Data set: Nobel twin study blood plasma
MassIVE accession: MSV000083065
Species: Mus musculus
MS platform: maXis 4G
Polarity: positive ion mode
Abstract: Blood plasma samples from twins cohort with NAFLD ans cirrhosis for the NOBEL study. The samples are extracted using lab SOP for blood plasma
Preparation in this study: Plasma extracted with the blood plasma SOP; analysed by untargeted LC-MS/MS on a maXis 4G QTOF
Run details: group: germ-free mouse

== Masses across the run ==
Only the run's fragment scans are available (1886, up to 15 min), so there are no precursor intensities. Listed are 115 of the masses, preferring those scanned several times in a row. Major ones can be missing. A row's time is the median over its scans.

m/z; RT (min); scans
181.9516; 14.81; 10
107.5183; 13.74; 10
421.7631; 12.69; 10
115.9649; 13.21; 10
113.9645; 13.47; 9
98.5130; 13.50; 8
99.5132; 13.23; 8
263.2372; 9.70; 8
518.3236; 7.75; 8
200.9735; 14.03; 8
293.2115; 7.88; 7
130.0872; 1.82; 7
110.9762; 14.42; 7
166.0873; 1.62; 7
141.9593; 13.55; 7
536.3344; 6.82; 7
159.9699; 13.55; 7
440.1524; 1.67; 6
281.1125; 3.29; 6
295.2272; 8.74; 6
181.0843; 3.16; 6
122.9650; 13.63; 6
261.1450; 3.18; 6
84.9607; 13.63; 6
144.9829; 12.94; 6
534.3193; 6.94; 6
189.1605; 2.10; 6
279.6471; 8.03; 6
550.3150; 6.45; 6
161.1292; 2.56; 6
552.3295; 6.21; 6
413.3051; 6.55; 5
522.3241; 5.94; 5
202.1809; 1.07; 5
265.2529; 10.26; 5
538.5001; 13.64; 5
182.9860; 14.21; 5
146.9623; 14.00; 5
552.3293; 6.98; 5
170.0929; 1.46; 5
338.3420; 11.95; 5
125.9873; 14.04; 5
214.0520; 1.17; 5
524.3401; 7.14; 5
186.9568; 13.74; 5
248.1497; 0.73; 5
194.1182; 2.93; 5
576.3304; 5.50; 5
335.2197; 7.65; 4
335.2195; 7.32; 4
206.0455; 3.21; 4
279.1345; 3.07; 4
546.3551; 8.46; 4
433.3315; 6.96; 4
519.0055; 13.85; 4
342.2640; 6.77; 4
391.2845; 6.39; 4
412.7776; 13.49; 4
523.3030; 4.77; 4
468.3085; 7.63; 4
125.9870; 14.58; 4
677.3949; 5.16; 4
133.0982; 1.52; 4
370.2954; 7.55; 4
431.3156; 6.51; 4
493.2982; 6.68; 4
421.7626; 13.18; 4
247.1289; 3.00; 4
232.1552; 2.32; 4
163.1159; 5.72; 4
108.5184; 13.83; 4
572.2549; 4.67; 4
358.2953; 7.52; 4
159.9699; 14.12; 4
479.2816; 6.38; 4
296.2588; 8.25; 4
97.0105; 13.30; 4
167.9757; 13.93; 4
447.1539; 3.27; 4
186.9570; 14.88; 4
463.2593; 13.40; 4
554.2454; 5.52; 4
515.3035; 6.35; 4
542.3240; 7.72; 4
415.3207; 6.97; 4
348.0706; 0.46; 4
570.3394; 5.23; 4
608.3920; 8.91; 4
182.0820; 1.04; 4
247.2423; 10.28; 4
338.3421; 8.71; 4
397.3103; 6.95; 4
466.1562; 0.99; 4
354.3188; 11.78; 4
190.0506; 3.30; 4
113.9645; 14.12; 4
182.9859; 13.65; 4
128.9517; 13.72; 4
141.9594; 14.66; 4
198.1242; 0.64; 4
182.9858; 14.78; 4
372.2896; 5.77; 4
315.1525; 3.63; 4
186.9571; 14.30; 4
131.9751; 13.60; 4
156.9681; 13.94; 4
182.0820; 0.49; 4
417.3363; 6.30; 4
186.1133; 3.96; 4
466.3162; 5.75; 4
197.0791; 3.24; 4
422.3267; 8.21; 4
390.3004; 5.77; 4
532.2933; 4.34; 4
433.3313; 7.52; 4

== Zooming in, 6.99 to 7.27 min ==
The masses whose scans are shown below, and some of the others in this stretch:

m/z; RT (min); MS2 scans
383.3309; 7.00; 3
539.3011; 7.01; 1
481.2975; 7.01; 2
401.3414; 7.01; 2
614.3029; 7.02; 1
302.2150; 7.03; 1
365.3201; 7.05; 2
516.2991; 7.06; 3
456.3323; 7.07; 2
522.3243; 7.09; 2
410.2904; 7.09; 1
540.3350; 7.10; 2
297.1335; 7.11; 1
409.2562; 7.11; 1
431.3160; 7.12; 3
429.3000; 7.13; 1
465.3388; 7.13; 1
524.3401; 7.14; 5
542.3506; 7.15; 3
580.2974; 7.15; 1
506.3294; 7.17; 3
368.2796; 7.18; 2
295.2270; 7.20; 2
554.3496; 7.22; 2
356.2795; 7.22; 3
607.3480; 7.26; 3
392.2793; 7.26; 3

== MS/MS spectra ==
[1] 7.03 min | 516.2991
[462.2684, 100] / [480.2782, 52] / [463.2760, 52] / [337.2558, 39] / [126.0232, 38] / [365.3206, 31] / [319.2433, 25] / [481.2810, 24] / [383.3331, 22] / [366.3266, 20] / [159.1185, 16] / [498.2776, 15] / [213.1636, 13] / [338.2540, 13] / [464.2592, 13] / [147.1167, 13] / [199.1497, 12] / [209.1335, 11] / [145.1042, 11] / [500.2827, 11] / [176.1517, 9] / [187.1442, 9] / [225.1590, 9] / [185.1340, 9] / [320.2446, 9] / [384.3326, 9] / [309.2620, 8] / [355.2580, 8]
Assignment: The ion is C26H46NO7S+. Likely class: Steroids and steroid derivatives.
Structure candidates for C26H45NO7S [M+H]+, most likely first:
  taurohyocholic acid, CC(CCC(=O)NCCS(=O)(=O)O)C1CCC2C3C(O)C(O)C4CC(O)CCC4(C)C3CCC12C (13%)
  CC(CCC(=O)NCCS(=O)(=O)O)C1CCC2C3(O)CCC4CC(O)CCC4(C)C3CC(O)C12C (7%)
  Taurocholic acid, CC(CCC(=O)NCCS(=O)(=O)O)C1CCC2C3C(O)CC4CC(O)CCC4(C)C3CC(O)C12C (5%)
  something else (75%)
Annotated peaks:
  126.0232 C2H8NO3S+
  159.1185 C12H15+
  185.1340 C14H17+
  199.1497 C15H19+
  209.1335 C16H17+
  309.2620 C20H37S+
  319.2433 C24H31+
  337.2558 C24H33O+
  384.3326 C23H46NOS+
  462.2684 C26H40NO4S+
  463.2760 C23H43O7S+
  464.2592 C26H40O5S+•
  480.2782 C26H42NO5S+
  500.2827 C26H44O7S+•

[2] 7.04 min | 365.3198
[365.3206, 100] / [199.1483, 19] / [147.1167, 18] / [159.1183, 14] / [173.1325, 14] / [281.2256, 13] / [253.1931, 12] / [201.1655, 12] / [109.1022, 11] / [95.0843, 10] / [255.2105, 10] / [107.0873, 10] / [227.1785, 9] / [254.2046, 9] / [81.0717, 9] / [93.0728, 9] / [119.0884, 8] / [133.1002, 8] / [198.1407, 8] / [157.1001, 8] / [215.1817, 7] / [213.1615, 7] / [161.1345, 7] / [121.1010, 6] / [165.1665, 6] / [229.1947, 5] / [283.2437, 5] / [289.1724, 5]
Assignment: The ion is C27H41+. Another ion of the same compound would help confirm this.

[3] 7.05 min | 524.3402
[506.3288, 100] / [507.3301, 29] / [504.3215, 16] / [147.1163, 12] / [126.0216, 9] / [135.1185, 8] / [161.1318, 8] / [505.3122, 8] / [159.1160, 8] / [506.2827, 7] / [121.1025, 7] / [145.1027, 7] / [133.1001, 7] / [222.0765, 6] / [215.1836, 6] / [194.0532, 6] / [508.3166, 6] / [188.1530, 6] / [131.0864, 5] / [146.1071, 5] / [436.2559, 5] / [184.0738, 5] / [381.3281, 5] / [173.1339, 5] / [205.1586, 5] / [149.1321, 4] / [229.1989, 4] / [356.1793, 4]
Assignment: Ion formula probably C29H50NO5S+.

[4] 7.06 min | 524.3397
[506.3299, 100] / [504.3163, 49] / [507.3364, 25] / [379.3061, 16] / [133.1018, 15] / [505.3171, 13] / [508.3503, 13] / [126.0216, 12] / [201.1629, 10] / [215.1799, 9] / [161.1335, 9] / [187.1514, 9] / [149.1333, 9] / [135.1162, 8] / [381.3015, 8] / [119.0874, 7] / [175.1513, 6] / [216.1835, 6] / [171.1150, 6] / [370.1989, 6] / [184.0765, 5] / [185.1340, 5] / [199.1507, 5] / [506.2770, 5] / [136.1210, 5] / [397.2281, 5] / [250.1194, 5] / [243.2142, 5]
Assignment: The ion is C29H50NO5S+.

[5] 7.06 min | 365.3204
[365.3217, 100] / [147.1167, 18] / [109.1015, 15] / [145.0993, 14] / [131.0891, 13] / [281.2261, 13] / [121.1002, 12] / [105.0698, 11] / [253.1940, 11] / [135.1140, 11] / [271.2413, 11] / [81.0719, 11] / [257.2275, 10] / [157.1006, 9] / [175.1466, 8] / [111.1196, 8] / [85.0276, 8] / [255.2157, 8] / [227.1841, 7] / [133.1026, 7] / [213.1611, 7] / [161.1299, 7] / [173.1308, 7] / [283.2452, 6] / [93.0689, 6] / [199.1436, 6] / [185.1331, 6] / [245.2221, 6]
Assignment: Ion formula probably C27H41+. Possibly formed in the source.

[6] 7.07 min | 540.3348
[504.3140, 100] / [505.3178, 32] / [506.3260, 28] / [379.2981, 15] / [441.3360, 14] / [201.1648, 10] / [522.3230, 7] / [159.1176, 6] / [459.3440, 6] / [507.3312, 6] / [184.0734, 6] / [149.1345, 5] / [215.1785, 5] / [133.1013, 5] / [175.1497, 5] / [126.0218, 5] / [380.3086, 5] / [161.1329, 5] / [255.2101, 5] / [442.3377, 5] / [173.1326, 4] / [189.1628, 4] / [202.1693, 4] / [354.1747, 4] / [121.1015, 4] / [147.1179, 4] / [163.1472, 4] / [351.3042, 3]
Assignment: Ion formula probably C29H50NO6S+. A better scan would help confirm this.

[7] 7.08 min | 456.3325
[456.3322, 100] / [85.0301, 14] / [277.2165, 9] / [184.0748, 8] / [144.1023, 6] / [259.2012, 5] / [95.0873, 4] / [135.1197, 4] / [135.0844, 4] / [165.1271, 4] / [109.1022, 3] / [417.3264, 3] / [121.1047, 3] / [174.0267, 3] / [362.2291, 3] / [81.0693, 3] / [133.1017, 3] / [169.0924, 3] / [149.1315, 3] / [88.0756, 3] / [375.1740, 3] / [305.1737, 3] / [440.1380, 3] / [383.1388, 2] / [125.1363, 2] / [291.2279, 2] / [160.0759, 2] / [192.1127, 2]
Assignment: acylcarnitine; CAR 18:2;O2; C25H45NO6; [M+H]+.
Annotated peaks:
  88.0756 C4H10NO+
  109.1022 C8H13+
  133.1017 C10H13+
  144.1023 C7H14NO2+
  160.0759 C10H10NO+
  277.2165 C18H29O2+

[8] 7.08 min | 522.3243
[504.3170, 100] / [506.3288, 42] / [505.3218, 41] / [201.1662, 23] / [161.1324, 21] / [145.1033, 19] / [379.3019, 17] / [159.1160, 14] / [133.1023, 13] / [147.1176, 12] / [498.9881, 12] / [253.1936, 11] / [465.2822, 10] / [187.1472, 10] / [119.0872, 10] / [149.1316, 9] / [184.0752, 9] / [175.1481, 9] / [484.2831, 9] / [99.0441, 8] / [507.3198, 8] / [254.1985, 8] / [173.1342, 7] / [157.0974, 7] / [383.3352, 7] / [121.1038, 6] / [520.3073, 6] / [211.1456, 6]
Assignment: Ion formula probably C29H48NO5S+. Another ion of the same compound would help confirm this.

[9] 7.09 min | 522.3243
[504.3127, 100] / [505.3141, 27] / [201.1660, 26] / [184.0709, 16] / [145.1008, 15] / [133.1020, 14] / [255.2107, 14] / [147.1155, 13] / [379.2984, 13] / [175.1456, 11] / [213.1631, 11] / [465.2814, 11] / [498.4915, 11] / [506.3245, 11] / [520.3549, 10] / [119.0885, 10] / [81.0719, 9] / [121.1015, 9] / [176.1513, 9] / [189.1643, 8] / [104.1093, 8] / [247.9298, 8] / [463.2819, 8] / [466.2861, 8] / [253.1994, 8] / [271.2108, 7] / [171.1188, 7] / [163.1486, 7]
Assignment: Ion formula probably C29H48NO5S+. Another ion of the same compound would help confirm this.

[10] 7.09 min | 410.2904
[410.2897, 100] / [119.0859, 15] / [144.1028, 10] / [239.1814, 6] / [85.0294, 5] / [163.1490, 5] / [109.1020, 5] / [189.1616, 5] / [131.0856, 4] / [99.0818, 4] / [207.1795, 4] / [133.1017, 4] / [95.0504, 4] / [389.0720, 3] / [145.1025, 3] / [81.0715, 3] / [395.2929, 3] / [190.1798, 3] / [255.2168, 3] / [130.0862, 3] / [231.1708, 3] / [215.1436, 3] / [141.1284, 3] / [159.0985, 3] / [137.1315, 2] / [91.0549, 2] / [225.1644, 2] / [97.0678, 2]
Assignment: Small ions: 163.1490 C12H19+, 145.1025 C11H13+, 144.1028 C7H14NO2+, 141.1284 C9H17O+, 133.1017 C10H13+, 131.0856 C10H11+, 119.0859 C9H11+, 109.1020 C8H13+, 99.0818 C6H11O+, 95.0504 C6H7O+, 91.0549 C7H7+, 85.0294 C4H5O2+. Formula: undetermined. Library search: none.

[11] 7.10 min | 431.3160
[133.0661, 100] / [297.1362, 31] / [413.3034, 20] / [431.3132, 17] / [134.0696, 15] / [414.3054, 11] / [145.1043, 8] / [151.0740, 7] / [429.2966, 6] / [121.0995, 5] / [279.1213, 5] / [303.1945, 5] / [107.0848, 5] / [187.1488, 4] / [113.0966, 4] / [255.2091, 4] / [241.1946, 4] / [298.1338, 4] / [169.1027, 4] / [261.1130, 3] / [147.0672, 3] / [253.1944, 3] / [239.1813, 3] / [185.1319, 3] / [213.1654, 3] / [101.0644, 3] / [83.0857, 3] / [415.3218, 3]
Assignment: The ion is C27H43O4+.
Annotated peaks:
  113.0966 C7H13O+
  133.0661 C9H9O+
  187.1488 C14H19+
  431.3132 C27H43O4+ (precursor)

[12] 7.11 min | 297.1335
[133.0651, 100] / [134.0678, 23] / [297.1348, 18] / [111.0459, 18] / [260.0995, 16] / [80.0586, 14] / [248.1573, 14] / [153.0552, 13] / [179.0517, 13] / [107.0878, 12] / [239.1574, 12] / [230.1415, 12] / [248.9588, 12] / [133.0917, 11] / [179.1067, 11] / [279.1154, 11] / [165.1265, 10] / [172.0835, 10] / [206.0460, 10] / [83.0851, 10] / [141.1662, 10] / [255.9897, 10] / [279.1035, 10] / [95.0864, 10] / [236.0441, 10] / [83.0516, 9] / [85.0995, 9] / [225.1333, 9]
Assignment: Small ions: 95.0864 C7H11+. Formula: undetermined. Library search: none.

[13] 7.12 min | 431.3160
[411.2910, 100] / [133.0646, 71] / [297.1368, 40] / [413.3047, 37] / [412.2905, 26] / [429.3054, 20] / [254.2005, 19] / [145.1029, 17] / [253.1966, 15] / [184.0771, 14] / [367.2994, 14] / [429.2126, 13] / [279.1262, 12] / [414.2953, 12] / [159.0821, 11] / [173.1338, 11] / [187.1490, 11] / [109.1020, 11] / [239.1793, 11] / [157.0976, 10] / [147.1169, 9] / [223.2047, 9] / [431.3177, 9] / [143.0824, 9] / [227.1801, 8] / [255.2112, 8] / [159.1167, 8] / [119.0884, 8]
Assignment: Ion formula probably C27H43O4+.

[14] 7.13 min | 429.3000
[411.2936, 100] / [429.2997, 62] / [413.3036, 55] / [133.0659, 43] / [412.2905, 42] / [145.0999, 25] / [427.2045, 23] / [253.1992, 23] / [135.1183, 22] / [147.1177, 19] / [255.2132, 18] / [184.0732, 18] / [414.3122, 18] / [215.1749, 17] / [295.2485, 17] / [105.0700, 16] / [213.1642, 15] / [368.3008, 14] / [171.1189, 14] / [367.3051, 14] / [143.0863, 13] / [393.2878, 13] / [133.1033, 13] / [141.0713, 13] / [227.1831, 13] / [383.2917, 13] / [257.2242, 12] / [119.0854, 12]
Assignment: The ion is C27H41O4+.

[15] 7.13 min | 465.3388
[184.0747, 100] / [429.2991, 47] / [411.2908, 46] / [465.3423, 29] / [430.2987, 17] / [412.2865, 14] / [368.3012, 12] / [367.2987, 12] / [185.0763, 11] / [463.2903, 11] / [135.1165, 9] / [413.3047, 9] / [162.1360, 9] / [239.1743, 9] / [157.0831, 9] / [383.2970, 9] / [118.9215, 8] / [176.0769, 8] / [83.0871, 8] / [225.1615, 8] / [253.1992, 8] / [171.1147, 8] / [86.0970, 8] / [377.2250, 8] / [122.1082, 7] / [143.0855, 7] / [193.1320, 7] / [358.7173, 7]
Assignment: Small ions: 143.0855 C11H11+, 86.0970 C5H12N+. Formula: undetermined. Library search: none.

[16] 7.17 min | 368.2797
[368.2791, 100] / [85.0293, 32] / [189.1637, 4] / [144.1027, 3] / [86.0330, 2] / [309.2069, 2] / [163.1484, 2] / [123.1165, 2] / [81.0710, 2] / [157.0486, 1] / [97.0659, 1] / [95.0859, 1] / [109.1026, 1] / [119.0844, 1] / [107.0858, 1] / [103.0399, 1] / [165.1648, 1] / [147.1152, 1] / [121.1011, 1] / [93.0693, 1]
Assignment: CAR 14:2, C21H37NO4, [M+H]+; acylcarnitine by its class-specific fragments.
Annotated peaks:
  81.0710 C6H9+
  85.0293 C4H5O2+
  144.1027 C7H14NO2+
  163.1484 C12H19+
  309.2069 C18H29O4+
  368.2791 C21H38NO4+ (precursor)

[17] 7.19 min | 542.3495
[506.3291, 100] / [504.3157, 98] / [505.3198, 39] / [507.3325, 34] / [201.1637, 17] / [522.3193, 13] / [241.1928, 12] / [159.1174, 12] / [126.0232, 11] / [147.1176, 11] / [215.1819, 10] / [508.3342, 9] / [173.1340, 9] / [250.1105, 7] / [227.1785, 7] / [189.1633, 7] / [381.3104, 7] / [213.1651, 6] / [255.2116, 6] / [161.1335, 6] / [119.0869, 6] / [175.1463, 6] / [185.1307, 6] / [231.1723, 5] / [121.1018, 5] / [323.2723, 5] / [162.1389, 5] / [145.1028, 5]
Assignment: The ion is C29H52NO6S+. A better scan would help confirm this.

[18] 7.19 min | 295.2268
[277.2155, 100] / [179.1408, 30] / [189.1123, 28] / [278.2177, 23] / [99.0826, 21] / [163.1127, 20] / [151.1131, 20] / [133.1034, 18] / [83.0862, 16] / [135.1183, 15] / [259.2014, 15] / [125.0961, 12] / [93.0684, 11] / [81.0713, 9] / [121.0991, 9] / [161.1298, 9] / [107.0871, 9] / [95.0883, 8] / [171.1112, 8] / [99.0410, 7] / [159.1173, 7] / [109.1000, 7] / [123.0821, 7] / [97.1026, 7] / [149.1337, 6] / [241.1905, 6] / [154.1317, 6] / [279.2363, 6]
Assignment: The ion is C18H31O3+. A better scan would help confirm this.

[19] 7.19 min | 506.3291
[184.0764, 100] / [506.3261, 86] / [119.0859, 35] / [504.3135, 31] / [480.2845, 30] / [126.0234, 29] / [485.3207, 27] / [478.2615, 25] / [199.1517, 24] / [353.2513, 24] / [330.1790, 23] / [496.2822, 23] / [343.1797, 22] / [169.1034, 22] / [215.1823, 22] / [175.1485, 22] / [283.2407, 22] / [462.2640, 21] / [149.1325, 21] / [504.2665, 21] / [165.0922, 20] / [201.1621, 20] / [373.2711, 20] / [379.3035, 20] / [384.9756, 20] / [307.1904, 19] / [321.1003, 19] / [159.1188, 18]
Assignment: Small ions: 149.1325 C11H17+, 119.0859 C9H11+. Formula: undetermined. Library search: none.

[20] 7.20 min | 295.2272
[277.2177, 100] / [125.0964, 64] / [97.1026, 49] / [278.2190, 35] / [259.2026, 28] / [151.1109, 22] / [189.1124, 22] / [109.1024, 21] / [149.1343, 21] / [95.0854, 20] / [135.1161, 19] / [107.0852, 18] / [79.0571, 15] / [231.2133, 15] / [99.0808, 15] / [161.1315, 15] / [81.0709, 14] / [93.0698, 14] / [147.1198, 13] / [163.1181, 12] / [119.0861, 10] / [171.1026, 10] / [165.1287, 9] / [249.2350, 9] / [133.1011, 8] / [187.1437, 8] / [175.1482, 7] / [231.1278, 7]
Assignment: The ion is C18H31O3+.
Annotated peaks:
  81.0709 C6H9+
  93.0698 C7H9+
  95.0854 C7H11+
  97.1026 C7H13+
  99.0808 C6H11O+
  107.0852 C8H11+
  109.1024 C8H13+
  119.0861 C9H11+
  125.0964 C8H13O+
  133.1011 C10H13+
  149.1343 C11H17+
  165.1287 C11H17O+
  171.1026 C9H15O3+
  175.1482 C13H19+
  231.2133 C17H27+
  277.2177 C18H29O2+

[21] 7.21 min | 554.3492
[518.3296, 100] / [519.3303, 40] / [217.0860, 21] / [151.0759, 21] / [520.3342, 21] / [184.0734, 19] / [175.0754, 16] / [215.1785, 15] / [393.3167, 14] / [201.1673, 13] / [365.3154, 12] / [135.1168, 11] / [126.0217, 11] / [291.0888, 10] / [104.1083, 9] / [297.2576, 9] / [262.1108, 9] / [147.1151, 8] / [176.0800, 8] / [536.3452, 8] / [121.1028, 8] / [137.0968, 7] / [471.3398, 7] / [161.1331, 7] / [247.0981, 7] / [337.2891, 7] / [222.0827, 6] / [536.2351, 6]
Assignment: Ion formula probably C30H52NO6S+. A better scan would help confirm this.

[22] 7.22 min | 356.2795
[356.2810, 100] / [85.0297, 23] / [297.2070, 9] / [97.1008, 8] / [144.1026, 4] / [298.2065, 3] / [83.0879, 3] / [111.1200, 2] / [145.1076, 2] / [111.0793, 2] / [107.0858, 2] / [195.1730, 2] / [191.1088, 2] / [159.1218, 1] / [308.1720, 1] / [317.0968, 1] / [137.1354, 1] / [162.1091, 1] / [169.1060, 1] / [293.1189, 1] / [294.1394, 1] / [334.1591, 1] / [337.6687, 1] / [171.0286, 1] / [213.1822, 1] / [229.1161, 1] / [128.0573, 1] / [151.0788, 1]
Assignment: Fragments are those of a acylcarnitine. Mass fits CAR 13:1, C20H37NO4, as [M+H]+. The chain is known only by its carbons and double bonds.
Annotated peaks:
  85.0297 C4H5O2+
  97.1008 C7H13+
  107.0858 C8H11+
  144.1026 C7H14NO2+
  191.1088 C12H15O2+
  297.2070 C17H29O4+
  356.2810 C20H38NO4+ (precursor)

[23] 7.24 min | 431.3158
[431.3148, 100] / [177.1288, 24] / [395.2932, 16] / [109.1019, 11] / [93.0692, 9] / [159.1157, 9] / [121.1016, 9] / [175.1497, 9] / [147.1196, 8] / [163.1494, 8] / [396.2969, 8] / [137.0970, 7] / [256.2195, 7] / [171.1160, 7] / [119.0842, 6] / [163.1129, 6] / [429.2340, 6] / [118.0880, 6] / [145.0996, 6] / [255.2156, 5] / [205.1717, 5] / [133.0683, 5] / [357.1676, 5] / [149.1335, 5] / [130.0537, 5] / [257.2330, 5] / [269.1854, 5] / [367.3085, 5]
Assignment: Small ions: 163.1494 C12H19+, 163.1129 C11H15O+, 149.1335 C11H17+, 137.0970 C9H13O+, 121.1016 C9H13+, 109.1019 C8H13+. Formula: undetermined. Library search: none.

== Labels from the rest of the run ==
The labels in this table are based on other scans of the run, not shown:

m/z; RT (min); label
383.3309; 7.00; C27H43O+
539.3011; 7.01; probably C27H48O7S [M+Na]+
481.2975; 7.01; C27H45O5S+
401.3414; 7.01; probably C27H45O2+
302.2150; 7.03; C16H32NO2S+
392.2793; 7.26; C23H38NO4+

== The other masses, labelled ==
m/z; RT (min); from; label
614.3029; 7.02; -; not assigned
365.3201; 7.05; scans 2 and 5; probably C27H41+
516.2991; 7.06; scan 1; C26H46NO7S+
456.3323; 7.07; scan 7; CAR 18:2;O2, C25H45NO6 [M+H]+
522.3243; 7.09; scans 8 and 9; tentatively C29H48NO5S+
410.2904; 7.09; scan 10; not assigned
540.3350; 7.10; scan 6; tentatively C29H50NO6S+
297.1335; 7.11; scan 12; not assigned
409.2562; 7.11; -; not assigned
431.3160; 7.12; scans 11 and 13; C27H43O4+
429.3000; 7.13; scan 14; probably C27H41O4+
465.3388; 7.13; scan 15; not assigned
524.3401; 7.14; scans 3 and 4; tentatively C29H50NO5S+
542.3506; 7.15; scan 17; probably C29H52NO6S+
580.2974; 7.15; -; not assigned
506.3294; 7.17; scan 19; not assigned
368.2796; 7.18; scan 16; CAR 14:2, C21H37NO4 [M+H]+
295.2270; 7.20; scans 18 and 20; probably C18H31O3+
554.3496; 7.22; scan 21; tentatively C30H52NO6S+
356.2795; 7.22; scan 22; CAR 13:1, C20H37NO4 [M+H]+
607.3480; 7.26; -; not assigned